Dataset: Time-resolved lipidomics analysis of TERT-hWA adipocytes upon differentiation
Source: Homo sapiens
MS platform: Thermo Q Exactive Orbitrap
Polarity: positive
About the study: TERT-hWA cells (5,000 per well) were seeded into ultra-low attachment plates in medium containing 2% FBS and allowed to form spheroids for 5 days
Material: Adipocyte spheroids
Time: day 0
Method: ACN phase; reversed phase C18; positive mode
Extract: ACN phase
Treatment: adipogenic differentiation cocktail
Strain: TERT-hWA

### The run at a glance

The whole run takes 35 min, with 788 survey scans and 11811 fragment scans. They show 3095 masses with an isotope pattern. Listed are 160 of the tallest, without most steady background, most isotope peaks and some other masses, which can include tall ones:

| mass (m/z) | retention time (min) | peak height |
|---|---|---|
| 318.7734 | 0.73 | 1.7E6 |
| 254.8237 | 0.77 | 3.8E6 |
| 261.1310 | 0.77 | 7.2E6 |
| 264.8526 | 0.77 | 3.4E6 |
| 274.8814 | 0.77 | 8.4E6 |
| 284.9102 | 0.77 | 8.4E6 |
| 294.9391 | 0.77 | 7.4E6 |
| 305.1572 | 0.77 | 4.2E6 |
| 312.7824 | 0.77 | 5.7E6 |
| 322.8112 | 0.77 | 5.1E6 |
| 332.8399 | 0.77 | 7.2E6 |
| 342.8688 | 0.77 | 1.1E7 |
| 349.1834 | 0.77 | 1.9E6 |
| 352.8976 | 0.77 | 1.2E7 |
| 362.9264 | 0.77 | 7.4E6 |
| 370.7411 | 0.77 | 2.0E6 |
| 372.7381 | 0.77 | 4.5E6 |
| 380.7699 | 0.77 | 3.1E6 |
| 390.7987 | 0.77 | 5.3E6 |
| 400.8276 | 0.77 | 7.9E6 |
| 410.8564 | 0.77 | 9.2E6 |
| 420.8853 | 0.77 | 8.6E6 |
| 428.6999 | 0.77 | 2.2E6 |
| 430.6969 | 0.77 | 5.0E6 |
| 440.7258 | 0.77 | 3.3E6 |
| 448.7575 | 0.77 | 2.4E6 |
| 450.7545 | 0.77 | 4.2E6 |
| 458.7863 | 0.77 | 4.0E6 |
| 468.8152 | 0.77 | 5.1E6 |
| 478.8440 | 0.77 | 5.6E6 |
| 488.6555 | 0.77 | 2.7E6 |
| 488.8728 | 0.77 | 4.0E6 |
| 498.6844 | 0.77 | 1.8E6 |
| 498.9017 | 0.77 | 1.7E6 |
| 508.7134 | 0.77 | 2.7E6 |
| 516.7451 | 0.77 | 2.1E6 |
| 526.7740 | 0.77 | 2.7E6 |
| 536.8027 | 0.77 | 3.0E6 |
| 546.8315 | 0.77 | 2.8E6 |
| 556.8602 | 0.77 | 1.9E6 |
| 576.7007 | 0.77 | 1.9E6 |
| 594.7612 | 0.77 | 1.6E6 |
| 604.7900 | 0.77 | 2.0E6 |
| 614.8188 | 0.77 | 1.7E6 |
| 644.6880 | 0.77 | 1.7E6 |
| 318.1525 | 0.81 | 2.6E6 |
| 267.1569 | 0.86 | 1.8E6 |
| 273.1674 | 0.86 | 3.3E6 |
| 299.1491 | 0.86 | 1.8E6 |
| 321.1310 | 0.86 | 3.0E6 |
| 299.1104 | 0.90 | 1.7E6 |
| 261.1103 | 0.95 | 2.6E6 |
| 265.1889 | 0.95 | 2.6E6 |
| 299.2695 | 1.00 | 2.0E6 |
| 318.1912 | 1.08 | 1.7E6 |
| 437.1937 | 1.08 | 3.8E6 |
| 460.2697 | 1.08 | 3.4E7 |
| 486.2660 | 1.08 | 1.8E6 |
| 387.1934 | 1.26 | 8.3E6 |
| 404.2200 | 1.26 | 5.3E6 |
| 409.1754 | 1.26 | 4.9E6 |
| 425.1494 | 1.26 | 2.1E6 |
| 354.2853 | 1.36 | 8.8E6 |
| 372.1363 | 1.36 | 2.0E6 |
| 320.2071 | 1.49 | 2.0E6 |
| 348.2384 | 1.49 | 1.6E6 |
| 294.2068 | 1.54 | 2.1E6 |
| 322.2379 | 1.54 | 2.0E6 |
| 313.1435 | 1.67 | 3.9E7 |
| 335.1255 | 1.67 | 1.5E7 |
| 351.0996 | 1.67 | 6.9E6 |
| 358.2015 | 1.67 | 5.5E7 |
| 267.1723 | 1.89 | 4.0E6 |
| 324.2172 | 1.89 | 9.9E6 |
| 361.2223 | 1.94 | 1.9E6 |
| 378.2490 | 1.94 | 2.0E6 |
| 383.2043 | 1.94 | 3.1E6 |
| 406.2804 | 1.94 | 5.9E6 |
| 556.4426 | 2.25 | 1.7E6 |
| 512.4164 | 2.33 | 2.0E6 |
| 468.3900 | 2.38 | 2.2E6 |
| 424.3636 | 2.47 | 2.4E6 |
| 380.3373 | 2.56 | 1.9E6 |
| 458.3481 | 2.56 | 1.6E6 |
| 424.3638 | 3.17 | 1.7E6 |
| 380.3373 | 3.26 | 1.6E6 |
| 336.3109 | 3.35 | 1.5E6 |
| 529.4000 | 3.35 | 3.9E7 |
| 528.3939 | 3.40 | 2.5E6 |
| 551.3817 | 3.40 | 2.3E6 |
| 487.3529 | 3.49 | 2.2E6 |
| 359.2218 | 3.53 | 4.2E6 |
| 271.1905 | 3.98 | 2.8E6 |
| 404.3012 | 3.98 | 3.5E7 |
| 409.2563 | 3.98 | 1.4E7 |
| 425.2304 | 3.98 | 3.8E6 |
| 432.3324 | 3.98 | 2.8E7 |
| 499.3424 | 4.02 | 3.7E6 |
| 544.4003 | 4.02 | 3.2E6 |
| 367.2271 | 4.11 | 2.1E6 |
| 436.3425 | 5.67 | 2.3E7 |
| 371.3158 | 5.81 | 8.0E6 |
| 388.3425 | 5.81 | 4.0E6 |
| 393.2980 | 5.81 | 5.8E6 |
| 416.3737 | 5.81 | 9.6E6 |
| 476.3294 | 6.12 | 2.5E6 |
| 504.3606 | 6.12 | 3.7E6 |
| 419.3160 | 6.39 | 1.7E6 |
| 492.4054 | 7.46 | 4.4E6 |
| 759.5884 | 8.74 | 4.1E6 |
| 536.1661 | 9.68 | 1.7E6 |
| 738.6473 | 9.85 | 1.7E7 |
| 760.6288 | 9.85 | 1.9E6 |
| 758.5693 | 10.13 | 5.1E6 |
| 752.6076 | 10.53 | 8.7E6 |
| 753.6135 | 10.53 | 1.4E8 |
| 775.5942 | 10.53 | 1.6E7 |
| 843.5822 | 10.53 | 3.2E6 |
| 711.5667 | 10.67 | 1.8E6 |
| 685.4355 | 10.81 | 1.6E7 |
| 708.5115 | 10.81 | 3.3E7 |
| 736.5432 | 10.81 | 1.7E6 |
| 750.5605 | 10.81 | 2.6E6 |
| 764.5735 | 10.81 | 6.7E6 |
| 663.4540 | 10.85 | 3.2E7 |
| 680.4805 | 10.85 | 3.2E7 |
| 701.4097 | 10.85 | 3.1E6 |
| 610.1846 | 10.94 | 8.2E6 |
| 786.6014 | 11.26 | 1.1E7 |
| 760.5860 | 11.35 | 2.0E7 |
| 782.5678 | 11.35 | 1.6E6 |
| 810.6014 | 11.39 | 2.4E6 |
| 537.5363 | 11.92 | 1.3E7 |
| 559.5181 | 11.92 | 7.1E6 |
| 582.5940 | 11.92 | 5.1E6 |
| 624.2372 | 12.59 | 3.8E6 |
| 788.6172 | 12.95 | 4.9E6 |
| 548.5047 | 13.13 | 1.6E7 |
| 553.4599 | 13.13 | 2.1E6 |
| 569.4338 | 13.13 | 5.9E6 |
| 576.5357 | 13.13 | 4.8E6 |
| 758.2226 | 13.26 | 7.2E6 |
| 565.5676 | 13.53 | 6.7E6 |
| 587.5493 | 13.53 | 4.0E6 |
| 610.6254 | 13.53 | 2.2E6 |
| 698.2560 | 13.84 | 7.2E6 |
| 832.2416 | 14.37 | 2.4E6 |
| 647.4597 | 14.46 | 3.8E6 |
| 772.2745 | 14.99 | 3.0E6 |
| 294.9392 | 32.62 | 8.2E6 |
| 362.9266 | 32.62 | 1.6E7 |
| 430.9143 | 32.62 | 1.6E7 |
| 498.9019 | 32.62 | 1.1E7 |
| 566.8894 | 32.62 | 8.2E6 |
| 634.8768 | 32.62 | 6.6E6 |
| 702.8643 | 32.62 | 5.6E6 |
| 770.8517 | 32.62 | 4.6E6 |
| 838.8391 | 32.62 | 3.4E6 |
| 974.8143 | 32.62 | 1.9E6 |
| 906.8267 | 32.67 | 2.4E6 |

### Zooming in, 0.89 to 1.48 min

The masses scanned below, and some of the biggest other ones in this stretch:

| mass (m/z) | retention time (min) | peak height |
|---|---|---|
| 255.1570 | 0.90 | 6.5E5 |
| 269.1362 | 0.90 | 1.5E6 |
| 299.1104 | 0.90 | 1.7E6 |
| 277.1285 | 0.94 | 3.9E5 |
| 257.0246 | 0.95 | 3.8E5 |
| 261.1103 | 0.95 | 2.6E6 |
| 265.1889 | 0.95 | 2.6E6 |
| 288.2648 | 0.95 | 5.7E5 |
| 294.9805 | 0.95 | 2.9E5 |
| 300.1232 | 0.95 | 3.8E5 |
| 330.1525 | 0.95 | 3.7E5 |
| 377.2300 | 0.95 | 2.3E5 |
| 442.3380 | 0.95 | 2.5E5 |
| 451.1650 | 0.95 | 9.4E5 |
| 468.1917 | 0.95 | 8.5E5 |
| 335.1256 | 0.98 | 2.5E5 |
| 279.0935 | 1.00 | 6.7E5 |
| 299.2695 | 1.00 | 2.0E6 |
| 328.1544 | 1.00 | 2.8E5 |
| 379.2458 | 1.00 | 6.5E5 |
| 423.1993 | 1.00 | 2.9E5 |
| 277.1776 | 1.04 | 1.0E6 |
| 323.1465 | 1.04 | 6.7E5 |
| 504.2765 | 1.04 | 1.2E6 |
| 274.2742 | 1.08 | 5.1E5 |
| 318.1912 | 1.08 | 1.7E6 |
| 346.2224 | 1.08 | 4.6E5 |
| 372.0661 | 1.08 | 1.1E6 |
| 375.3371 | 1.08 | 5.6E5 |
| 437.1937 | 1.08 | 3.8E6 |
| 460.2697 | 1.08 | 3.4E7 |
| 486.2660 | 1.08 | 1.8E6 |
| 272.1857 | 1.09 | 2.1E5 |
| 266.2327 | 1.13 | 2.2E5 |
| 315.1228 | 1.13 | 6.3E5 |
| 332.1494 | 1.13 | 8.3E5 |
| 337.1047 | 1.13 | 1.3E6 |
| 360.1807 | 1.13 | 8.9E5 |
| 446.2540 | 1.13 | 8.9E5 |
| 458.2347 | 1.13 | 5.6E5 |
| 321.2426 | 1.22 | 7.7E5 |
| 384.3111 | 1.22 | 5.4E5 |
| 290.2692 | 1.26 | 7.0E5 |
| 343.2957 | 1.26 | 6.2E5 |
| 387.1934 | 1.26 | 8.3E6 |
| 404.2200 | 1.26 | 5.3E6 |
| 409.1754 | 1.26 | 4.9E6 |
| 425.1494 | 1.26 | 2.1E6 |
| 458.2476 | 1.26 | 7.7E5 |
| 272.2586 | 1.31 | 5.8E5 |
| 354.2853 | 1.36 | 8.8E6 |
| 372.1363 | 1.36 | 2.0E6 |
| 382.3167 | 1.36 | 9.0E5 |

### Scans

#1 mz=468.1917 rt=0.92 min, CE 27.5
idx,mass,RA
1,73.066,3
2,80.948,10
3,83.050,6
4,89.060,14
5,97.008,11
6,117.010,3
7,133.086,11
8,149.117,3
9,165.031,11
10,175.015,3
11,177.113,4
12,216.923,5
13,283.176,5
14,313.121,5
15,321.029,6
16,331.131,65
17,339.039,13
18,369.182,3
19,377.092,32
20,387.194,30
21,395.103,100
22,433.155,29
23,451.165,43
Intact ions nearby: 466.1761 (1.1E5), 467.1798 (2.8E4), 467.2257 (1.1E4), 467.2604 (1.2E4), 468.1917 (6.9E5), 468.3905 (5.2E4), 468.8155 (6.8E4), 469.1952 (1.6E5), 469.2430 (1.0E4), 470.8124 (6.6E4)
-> Losses from the precursor: NH3 to 451.165, H2O + NH3 to 433.155. Small ions: 133.086 C6H13O3+, 89.060 C4H9O2+, 83.050 C5H7O+. Formula: undetermined. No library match.

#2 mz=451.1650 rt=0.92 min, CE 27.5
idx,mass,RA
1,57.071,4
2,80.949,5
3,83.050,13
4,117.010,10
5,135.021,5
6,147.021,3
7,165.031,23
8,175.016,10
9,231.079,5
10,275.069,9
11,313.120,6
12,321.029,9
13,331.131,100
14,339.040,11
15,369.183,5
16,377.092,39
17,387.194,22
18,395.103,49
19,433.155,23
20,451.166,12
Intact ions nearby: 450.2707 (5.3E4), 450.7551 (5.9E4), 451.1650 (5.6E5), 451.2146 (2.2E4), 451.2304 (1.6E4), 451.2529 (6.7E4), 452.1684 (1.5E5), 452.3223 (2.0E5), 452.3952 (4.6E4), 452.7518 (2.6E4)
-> Losses from the precursor: H2O to 433.155, C4H8 to 395.103. Candidate ion formulas, none certain: C19H33O8P2+, score 0.81. The first would be C19H32O8P2 as [M+H]+. Under C19H33O8P2+: assigned product ions: 433.155 C19H31O7P2+, 395.103 C15H25O8P2+, 377.092 C15H23O7P2+, 369.183 C19H30O5P+, 339.040 C11H17O8P2+, 321.029 C11H15O7P2+, 313.120 C15H22O5P+, 231.079 C10H16O4P+, 175.016 C6H8O4P+, 165.031 C5H10O4P+, 135.021 C4H8O3P+, 83.050 C5H7O+. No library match.

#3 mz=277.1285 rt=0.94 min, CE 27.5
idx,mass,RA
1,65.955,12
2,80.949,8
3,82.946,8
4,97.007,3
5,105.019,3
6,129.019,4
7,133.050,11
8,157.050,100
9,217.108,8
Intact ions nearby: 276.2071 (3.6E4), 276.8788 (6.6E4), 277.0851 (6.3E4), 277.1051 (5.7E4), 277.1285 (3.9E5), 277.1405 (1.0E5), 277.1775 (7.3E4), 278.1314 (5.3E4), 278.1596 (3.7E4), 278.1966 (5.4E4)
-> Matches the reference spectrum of Triethyl citrate. Formula C12H20O7, ion [M+H]+, structure CCOC(=O)CC(O)(CC(=O)OCC)C(=O)OCC. Belongs to Carboxylic acids and derivatives.
Peak assignments: 105.019 = C3H5O4+ (C9H16O3 lost) | 129.019 = C5H5O4+ (C7H16O3 lost) | 133.050 = C5H9O4+ (C7H12O3 lost) | 157.050 = C7H9O4+ (C5H12O3 lost)

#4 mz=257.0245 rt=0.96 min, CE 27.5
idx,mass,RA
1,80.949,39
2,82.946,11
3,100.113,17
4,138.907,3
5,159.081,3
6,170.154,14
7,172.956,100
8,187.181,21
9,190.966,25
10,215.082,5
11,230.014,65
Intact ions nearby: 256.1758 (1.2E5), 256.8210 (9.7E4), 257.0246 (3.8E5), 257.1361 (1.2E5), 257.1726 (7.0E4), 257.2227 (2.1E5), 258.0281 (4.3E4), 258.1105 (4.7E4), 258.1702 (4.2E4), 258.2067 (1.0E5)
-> Losses from the precursor: HCN to 230.014. Formula: undetermined. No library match. The spectrum may be mixed.

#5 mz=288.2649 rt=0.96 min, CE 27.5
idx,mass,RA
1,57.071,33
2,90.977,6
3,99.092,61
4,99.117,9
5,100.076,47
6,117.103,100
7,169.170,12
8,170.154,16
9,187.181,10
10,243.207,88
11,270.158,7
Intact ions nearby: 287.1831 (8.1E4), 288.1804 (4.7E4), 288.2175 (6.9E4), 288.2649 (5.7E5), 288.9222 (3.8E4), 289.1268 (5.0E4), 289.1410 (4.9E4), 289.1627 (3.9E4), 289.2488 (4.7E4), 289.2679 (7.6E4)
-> Losses from the precursor: C2H7N to 243.207. Candidate ion formulas, none certain: C15H34N3O2+, score 0.71. The first would be C15H33N3O2 as [M+H]+. Under C15H34N3O2+: fragments: 243.207 C13H27N2O2+, 187.181 C10H23N2O+, 170.154 C10H20NO+, 169.170 C10H21N2+, 117.103 C5H13N2O+, 100.076 C5H10NO+, 99.117 C7H15+, 99.092 C5H11N2+, 57.071 C4H9+. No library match.

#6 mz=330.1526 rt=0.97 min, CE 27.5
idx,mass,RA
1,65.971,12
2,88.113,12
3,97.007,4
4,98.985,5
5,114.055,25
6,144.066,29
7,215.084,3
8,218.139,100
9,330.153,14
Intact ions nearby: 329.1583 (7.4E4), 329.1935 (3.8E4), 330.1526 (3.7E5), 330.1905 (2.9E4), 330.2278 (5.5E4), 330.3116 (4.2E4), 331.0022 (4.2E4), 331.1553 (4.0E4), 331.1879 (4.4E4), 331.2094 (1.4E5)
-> C13H25NNaO7+; most likely C13H25NO7 as [M+Na]+. No structure assigned. This ion alone may not settle the call. (p = 0.74).
Peak assignments: 88.113 = C5H14N+ | 114.055 = C5H8NO2+ | 144.066 = C6H10NO3+ (C7H15NaO4 lost) | 218.139 = C10H20NO4+ (C3H5NaO3 lost) | 330.153 = precursor

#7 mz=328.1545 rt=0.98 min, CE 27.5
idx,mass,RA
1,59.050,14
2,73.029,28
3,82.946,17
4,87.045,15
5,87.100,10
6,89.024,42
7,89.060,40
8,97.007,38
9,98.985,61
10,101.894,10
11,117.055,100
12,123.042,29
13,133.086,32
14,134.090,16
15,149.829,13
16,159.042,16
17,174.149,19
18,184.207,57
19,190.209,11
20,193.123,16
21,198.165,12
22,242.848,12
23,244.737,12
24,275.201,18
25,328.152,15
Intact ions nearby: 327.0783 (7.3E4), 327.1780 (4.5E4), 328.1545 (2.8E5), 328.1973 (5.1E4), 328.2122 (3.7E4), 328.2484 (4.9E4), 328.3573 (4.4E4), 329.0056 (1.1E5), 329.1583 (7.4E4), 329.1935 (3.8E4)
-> Small ions: 174.149 C9H20NO2+, 133.086 C6H13O3+, 117.055 C5H9O3+, 89.060 C4H9O2+, 89.024 C3H5O3+, 87.045 C4H7O2+. Often a marker: 133.086 (polyethylene glycol unit), 89.060 (polyethylene glycol unit); isomers are possible. Formula: undetermined. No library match.

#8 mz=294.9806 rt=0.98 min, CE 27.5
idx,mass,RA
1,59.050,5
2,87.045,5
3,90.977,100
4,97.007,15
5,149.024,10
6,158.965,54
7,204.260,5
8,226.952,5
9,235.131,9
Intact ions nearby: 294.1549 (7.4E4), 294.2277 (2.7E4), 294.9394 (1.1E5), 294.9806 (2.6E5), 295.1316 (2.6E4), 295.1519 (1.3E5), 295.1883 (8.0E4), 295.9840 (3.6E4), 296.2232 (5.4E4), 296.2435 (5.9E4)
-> Likely inorganic or metal-containing ion. (p = 0.80) The spectrum may be mixed.

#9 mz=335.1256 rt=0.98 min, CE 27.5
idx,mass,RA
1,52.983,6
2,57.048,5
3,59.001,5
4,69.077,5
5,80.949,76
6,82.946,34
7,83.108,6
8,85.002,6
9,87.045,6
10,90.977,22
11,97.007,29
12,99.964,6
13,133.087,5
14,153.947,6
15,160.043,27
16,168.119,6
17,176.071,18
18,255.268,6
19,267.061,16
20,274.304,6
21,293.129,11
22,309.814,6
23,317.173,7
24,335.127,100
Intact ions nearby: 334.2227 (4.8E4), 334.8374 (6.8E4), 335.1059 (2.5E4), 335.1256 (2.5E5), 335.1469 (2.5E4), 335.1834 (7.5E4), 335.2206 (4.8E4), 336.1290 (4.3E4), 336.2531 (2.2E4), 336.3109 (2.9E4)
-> The ion is C19H20NaO4+. This ion alone may not settle the call. The spectrum may be mixed.

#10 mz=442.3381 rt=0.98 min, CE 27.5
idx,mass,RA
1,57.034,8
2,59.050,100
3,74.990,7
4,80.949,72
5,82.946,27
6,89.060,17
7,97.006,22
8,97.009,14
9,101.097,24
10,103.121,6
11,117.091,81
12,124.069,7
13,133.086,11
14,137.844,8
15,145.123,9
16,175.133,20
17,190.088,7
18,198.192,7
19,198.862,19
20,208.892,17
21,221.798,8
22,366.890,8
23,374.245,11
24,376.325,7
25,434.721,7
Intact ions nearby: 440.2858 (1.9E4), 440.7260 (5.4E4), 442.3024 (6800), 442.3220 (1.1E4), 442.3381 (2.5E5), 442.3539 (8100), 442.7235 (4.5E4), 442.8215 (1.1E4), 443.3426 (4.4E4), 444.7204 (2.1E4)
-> [M+NH4]+ of C21H44O8; best candidate, uncertain: PPG (7), CC(O)COC(C)COC(C)COC(C)COC(C)COC(C)COC(C)CO. (p = 0.59). Likely class: Organooxygen compounds.
Peak assignments: 57.034 = C3H5O+ | 59.050 = C3H7O+ | 89.060 = C4H9O2+ | 101.097 = C6H13O+ | 117.091 = C6H13O2+ | 133.086 = C6H13O3+ | 145.123 = C8H17O2+ | 175.133 = C9H19O3+
Candidates for C21H44O8 [M+NH4]+, with the chance of each: PPG (7), CC(O)COC(C)COC(C)COC(C)COC(C)COC(C)COC(C)CO 59% | OCCCOCCCOCCCOCCCOCCCOCCCOCCCO 18% | other 23%

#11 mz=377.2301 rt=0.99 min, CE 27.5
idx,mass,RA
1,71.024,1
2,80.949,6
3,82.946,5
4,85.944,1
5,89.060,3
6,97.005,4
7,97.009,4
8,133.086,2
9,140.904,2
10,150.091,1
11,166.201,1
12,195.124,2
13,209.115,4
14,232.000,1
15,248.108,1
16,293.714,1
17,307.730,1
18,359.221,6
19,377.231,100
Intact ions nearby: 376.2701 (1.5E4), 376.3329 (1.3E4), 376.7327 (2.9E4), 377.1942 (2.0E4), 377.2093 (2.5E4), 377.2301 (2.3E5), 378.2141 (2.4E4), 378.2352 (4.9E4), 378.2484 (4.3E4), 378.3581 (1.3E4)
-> Losses from the precursor: H2O to 359.221. Small ions: 133.086 C6H13O3+. Often a marker: 133.086 (polyethylene glycol unit); isomers are possible. Formula: undetermined. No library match.

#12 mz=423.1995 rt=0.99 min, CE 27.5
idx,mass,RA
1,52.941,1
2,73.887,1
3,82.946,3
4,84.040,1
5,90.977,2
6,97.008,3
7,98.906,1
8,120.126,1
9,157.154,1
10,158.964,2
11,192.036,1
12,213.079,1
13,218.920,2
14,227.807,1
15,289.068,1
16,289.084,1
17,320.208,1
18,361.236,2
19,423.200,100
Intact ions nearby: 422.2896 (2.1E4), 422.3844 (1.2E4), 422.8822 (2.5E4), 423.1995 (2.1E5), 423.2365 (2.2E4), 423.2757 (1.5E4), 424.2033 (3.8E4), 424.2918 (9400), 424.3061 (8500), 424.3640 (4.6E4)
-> Ion formula probably C17H36KO9+. This ion alone may not settle the call.

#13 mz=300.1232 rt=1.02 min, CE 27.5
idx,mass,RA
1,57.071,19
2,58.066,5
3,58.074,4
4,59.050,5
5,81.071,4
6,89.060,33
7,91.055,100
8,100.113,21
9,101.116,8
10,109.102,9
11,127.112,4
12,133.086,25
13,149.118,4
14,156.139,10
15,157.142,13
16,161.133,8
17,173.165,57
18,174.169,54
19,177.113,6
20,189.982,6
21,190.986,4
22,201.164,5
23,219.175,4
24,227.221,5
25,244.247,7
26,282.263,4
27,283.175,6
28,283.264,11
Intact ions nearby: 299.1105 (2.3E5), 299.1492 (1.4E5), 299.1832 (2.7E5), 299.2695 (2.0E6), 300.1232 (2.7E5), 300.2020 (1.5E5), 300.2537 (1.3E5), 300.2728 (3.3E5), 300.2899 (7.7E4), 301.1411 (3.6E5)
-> Ion formula probably C17H18NO4+. The call may need more than this one scan. The spectrum may be mixed.

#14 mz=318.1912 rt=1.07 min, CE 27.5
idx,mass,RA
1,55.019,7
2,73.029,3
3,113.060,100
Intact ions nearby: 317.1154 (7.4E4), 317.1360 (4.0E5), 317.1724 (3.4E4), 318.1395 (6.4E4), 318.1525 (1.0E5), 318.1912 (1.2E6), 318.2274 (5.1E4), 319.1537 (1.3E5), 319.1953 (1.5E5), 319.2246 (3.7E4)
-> C15H28NO6+; most likely C15H24O6 as [M+NH4]+. No structure assigned. (p = 0.91).
Peak assignments: 55.019 = C3H3O+ | 113.060 = C6H9O2+
Candidates for C15H24O6 [M+NH4]+, with the chance of each: C=CC(=O)OCC(C)OCC(C)OC(C)COC(=O)C=C 31% | 2-[2-(2-prop-2-enoyloxypropoxy)propoxy]propyl prop-2-enoate, C=CC(=O)OCC(C)OCC(C)OCC(C)OC(=O)C=C 25% | C=CC(=O)OC(C)COCC(C)OCC(C)OC(=O)C=C 5% | 3-[3-(3-prop-2-enoyloxypropoxy)propoxy]propyl prop-2-enoate, C=CC(=O)OCCCOCCCOCCCOC(=O)C=C 4% | other 35%

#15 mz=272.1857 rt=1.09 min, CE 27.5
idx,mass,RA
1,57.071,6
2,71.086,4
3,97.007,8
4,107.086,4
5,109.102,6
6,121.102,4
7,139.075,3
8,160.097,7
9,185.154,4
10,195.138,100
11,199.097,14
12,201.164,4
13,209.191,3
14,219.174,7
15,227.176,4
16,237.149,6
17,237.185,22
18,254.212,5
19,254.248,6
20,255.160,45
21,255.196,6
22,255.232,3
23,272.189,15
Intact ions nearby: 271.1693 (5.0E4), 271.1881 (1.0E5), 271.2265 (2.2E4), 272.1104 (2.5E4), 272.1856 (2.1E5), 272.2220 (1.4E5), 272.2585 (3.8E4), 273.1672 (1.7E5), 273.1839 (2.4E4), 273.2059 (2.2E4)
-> C14H26NO4+; most likely C14H22O4 as [M+NH4]+. No structure assigned. (p = 0.73) The spectrum may be mixed.
Peak assignments: 57.071 = C4H9+ | 71.086 = C5H11+ | 107.086 = C8H11+ (C6H15NO4 lost) | 109.102 = C8H13+ (C6H13NO4 lost) | 121.102 = C9H13+ (C5H13NO4 lost) | 160.097 = C7H14NO3+ (C7H12O lost) | 195.138 = C12H19O2+ (C2H7NO2 lost) | 199.097 = C10H15O4+ (C4H11N lost) | 237.149 = C14H21O3+ (H2O + NH3 lost) | 255.160 = C14H23O4+ (NH3 lost) | 272.189 = precursor

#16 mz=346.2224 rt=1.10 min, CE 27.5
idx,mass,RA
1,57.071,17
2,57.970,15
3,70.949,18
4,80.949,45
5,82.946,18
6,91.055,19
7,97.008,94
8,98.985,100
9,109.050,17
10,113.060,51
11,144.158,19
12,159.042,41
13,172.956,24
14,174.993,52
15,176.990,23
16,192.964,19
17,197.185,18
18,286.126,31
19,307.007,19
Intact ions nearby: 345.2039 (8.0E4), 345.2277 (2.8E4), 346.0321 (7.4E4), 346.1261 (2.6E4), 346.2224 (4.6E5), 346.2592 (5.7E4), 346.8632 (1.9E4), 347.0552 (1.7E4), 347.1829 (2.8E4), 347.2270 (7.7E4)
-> Small ions: 113.060 C6H9O2+, 109.050 C3H9O4+, 91.055 C7H7+. Often a marker: 91.055 (benzyl or tropylium); isomers are possible. Formula: undetermined. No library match.

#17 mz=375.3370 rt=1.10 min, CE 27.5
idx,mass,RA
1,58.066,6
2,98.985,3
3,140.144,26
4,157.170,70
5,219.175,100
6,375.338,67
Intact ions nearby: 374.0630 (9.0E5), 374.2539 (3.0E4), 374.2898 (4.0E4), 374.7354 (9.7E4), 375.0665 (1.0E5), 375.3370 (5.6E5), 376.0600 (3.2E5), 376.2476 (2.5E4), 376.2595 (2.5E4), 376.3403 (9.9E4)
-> C24H43N2O+; most likely C24H42N2O as [M+H]+. No structure assigned. (p = 0.98). Likely class: Benzene and substituted derivatives.
Peak assignments: 58.066 = C3H8N+ | 140.144 = C9H18N+ | 157.170 = C9H21N2+ | 219.175 = C15H23O+ (C9H20N2 lost) | 375.338 = precursor
Candidates for C24H42N2O [M+H]+, with the chance of each: CC1(C)CC(NCc2cc(C(C)(C)C)c(O)c(C(C)(C)C)c2)CC(C)(C)N1 48% | CC1(C)CC(NCc2cc(C(C)(C)C)cc(C(C)(C)C)c2O)CC(C)(C)N1 11% | other 41%

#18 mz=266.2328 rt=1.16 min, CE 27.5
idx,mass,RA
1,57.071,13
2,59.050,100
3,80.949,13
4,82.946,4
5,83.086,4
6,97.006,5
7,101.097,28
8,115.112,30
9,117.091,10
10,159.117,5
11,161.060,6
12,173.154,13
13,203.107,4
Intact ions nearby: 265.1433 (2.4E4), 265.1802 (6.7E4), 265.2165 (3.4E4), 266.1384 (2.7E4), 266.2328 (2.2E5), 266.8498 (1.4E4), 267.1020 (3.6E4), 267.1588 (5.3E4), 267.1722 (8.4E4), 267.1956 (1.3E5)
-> C13H32NO4+; most likely C13H28O4 as [M+NH4]+. No structure assigned. (p = 0.98). Likely class: Organooxygen compounds.
Peak assignments: 57.071 = C4H9+ | 59.050 = C3H7O+ | 101.097 = C6H13O+ | 115.112 = C7H15O+ | 117.091 = C6H13O2+ | 173.154 = C10H21O2+
Candidates for C13H28O4 [M+NH4]+, with the chance of each: Tri(propylene glycol) butyl ether, CCCCOCC(C)OCC(C)OCC(C)O 16% | 3-[3-(3-butoxypropoxy)propoxy]propan-1-ol, CCCCOCCCOCCCOCCCO 14% | 2-[2-(2-butoxypropoxy)propoxy]propan-1-ol, CCCCOC(C)COC(C)COC(C)CO 3% | other 67%

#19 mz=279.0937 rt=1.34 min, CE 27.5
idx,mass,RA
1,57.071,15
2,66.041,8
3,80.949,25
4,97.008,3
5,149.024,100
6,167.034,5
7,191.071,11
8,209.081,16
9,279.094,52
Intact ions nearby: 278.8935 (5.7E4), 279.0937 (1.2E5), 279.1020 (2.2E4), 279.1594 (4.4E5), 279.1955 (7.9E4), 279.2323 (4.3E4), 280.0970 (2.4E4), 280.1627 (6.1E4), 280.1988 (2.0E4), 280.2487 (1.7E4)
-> Ion formula probably C18H16OP+. This scan alone may not settle the call. Some main peaks are unassigned, so the spectrum may be mixed. The spectrum may be mixed.

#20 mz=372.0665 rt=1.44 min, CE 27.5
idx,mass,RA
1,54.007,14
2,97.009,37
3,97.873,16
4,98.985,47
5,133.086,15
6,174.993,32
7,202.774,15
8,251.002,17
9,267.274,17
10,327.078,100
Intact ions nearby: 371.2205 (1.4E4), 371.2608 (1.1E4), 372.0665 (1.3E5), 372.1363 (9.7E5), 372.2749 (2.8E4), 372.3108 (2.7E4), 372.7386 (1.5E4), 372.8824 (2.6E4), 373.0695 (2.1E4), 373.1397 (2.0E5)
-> Likely inorganic or metal-containing ion. This scan alone may not settle the call. (p = 0.78) The spectrum may be mixed.

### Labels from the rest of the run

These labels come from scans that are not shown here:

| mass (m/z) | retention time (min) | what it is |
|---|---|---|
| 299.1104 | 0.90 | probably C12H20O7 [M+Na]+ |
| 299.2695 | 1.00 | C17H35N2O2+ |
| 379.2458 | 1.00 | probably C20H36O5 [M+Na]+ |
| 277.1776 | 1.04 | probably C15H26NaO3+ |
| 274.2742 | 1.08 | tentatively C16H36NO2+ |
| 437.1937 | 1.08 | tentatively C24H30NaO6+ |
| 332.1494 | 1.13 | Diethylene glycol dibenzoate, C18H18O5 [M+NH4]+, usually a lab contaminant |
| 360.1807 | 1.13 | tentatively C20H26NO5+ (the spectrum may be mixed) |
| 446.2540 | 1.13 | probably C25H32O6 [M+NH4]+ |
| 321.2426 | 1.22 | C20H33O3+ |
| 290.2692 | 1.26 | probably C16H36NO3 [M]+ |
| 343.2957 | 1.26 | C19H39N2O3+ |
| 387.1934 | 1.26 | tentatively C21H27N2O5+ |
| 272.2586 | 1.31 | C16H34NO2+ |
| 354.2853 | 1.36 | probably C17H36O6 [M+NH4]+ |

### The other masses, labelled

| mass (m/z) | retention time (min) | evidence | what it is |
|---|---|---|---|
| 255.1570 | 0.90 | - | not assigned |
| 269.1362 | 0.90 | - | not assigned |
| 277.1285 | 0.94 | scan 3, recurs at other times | putatively Triethyl citrate, C12H20O7 [M+H]+, usually a lab contaminant (perhaps background, or a peak's tail) |
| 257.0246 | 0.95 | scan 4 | not assigned |
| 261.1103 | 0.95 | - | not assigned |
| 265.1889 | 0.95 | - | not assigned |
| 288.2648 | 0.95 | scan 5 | not assigned |
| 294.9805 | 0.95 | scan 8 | probably an inorganic or metal-containing ion |
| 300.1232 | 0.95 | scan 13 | tentatively C17H18NO4+ (the spectrum may be mixed) |
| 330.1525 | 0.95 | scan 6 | probably C13H25NO7 [M+Na]+ |
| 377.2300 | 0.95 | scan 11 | not assigned |
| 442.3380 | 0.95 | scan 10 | tentatively PPG (7), C21H44O8 [M+NH4]+, usually a lab contaminant |
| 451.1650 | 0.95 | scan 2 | not assigned |
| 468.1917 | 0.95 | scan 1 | not assigned |
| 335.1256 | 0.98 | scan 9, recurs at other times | probably C19H20NaO4+ (the spectrum may be mixed) (perhaps background, or a peak's tail) |
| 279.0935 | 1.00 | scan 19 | tentatively C18H16OP+ (the spectrum may be mixed) |
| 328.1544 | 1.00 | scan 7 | not assigned |
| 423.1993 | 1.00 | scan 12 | tentatively C17H36KO9+ |
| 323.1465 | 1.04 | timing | probably [M+Na]+ of the molecule that gives 318.1912 (C15H24O6) |
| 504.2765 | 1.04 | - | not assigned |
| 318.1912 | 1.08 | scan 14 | probably C15H24O6 [M+NH4]+ |
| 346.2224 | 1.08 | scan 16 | not assigned |
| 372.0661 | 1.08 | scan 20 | probably an inorganic or metal-containing ion |
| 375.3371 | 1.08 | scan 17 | probably C24H42N2O [M+H]+ |
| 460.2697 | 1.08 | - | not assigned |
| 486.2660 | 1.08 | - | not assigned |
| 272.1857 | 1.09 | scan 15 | probably C14H22O4 [M+NH4]+ (the spectrum may be mixed) |
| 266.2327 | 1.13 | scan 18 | probably C13H28O4 [M+NH4]+ |
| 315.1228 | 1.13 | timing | probably [M+H]+ of the molecule that gives 332.1494 (Diethylene glycol dibenzoate), usually a lab contaminant |
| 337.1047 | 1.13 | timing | probably [M+Na]+ of the molecule that gives 332.1494 (Diethylene glycol dibenzoate), usually a lab contaminant |
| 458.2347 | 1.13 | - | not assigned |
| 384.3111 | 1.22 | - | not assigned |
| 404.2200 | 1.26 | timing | probably [M+NH4]+ of the molecule that gives 387.1934 (tentatively C21H26N2O5) |
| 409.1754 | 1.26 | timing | probably [M+Na]+ of the molecule that gives 387.1934 (tentatively C21H26N2O5) |
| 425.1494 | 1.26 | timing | probably [M+K]+ of the molecule that gives 387.1934 (tentatively C21H26N2O5) |
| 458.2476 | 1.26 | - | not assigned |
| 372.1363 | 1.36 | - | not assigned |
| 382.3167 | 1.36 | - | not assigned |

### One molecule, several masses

- At 1.08 min, 2 masses probably come from one molecule, C15H24O6: 318.1912 [M+NH4]+ and 323.1465 [M+Na]+.
- At 1.13 min, 3 masses probably come from one molecule, Diethylene glycol dibenzoate (C18H18O5), usually a lab contaminant: 332.1494 [M+NH4]+, 315.1228 [M+H]+ and 337.1047 [M+Na]+.
- At 1.26 min, 4 masses probably come from one molecule, C21H26N2O5: 387.1934 [M+H]+, 409.1754 [M+Na]+, 404.2200 [M+NH4]+ and 425.1494 [M+K]+.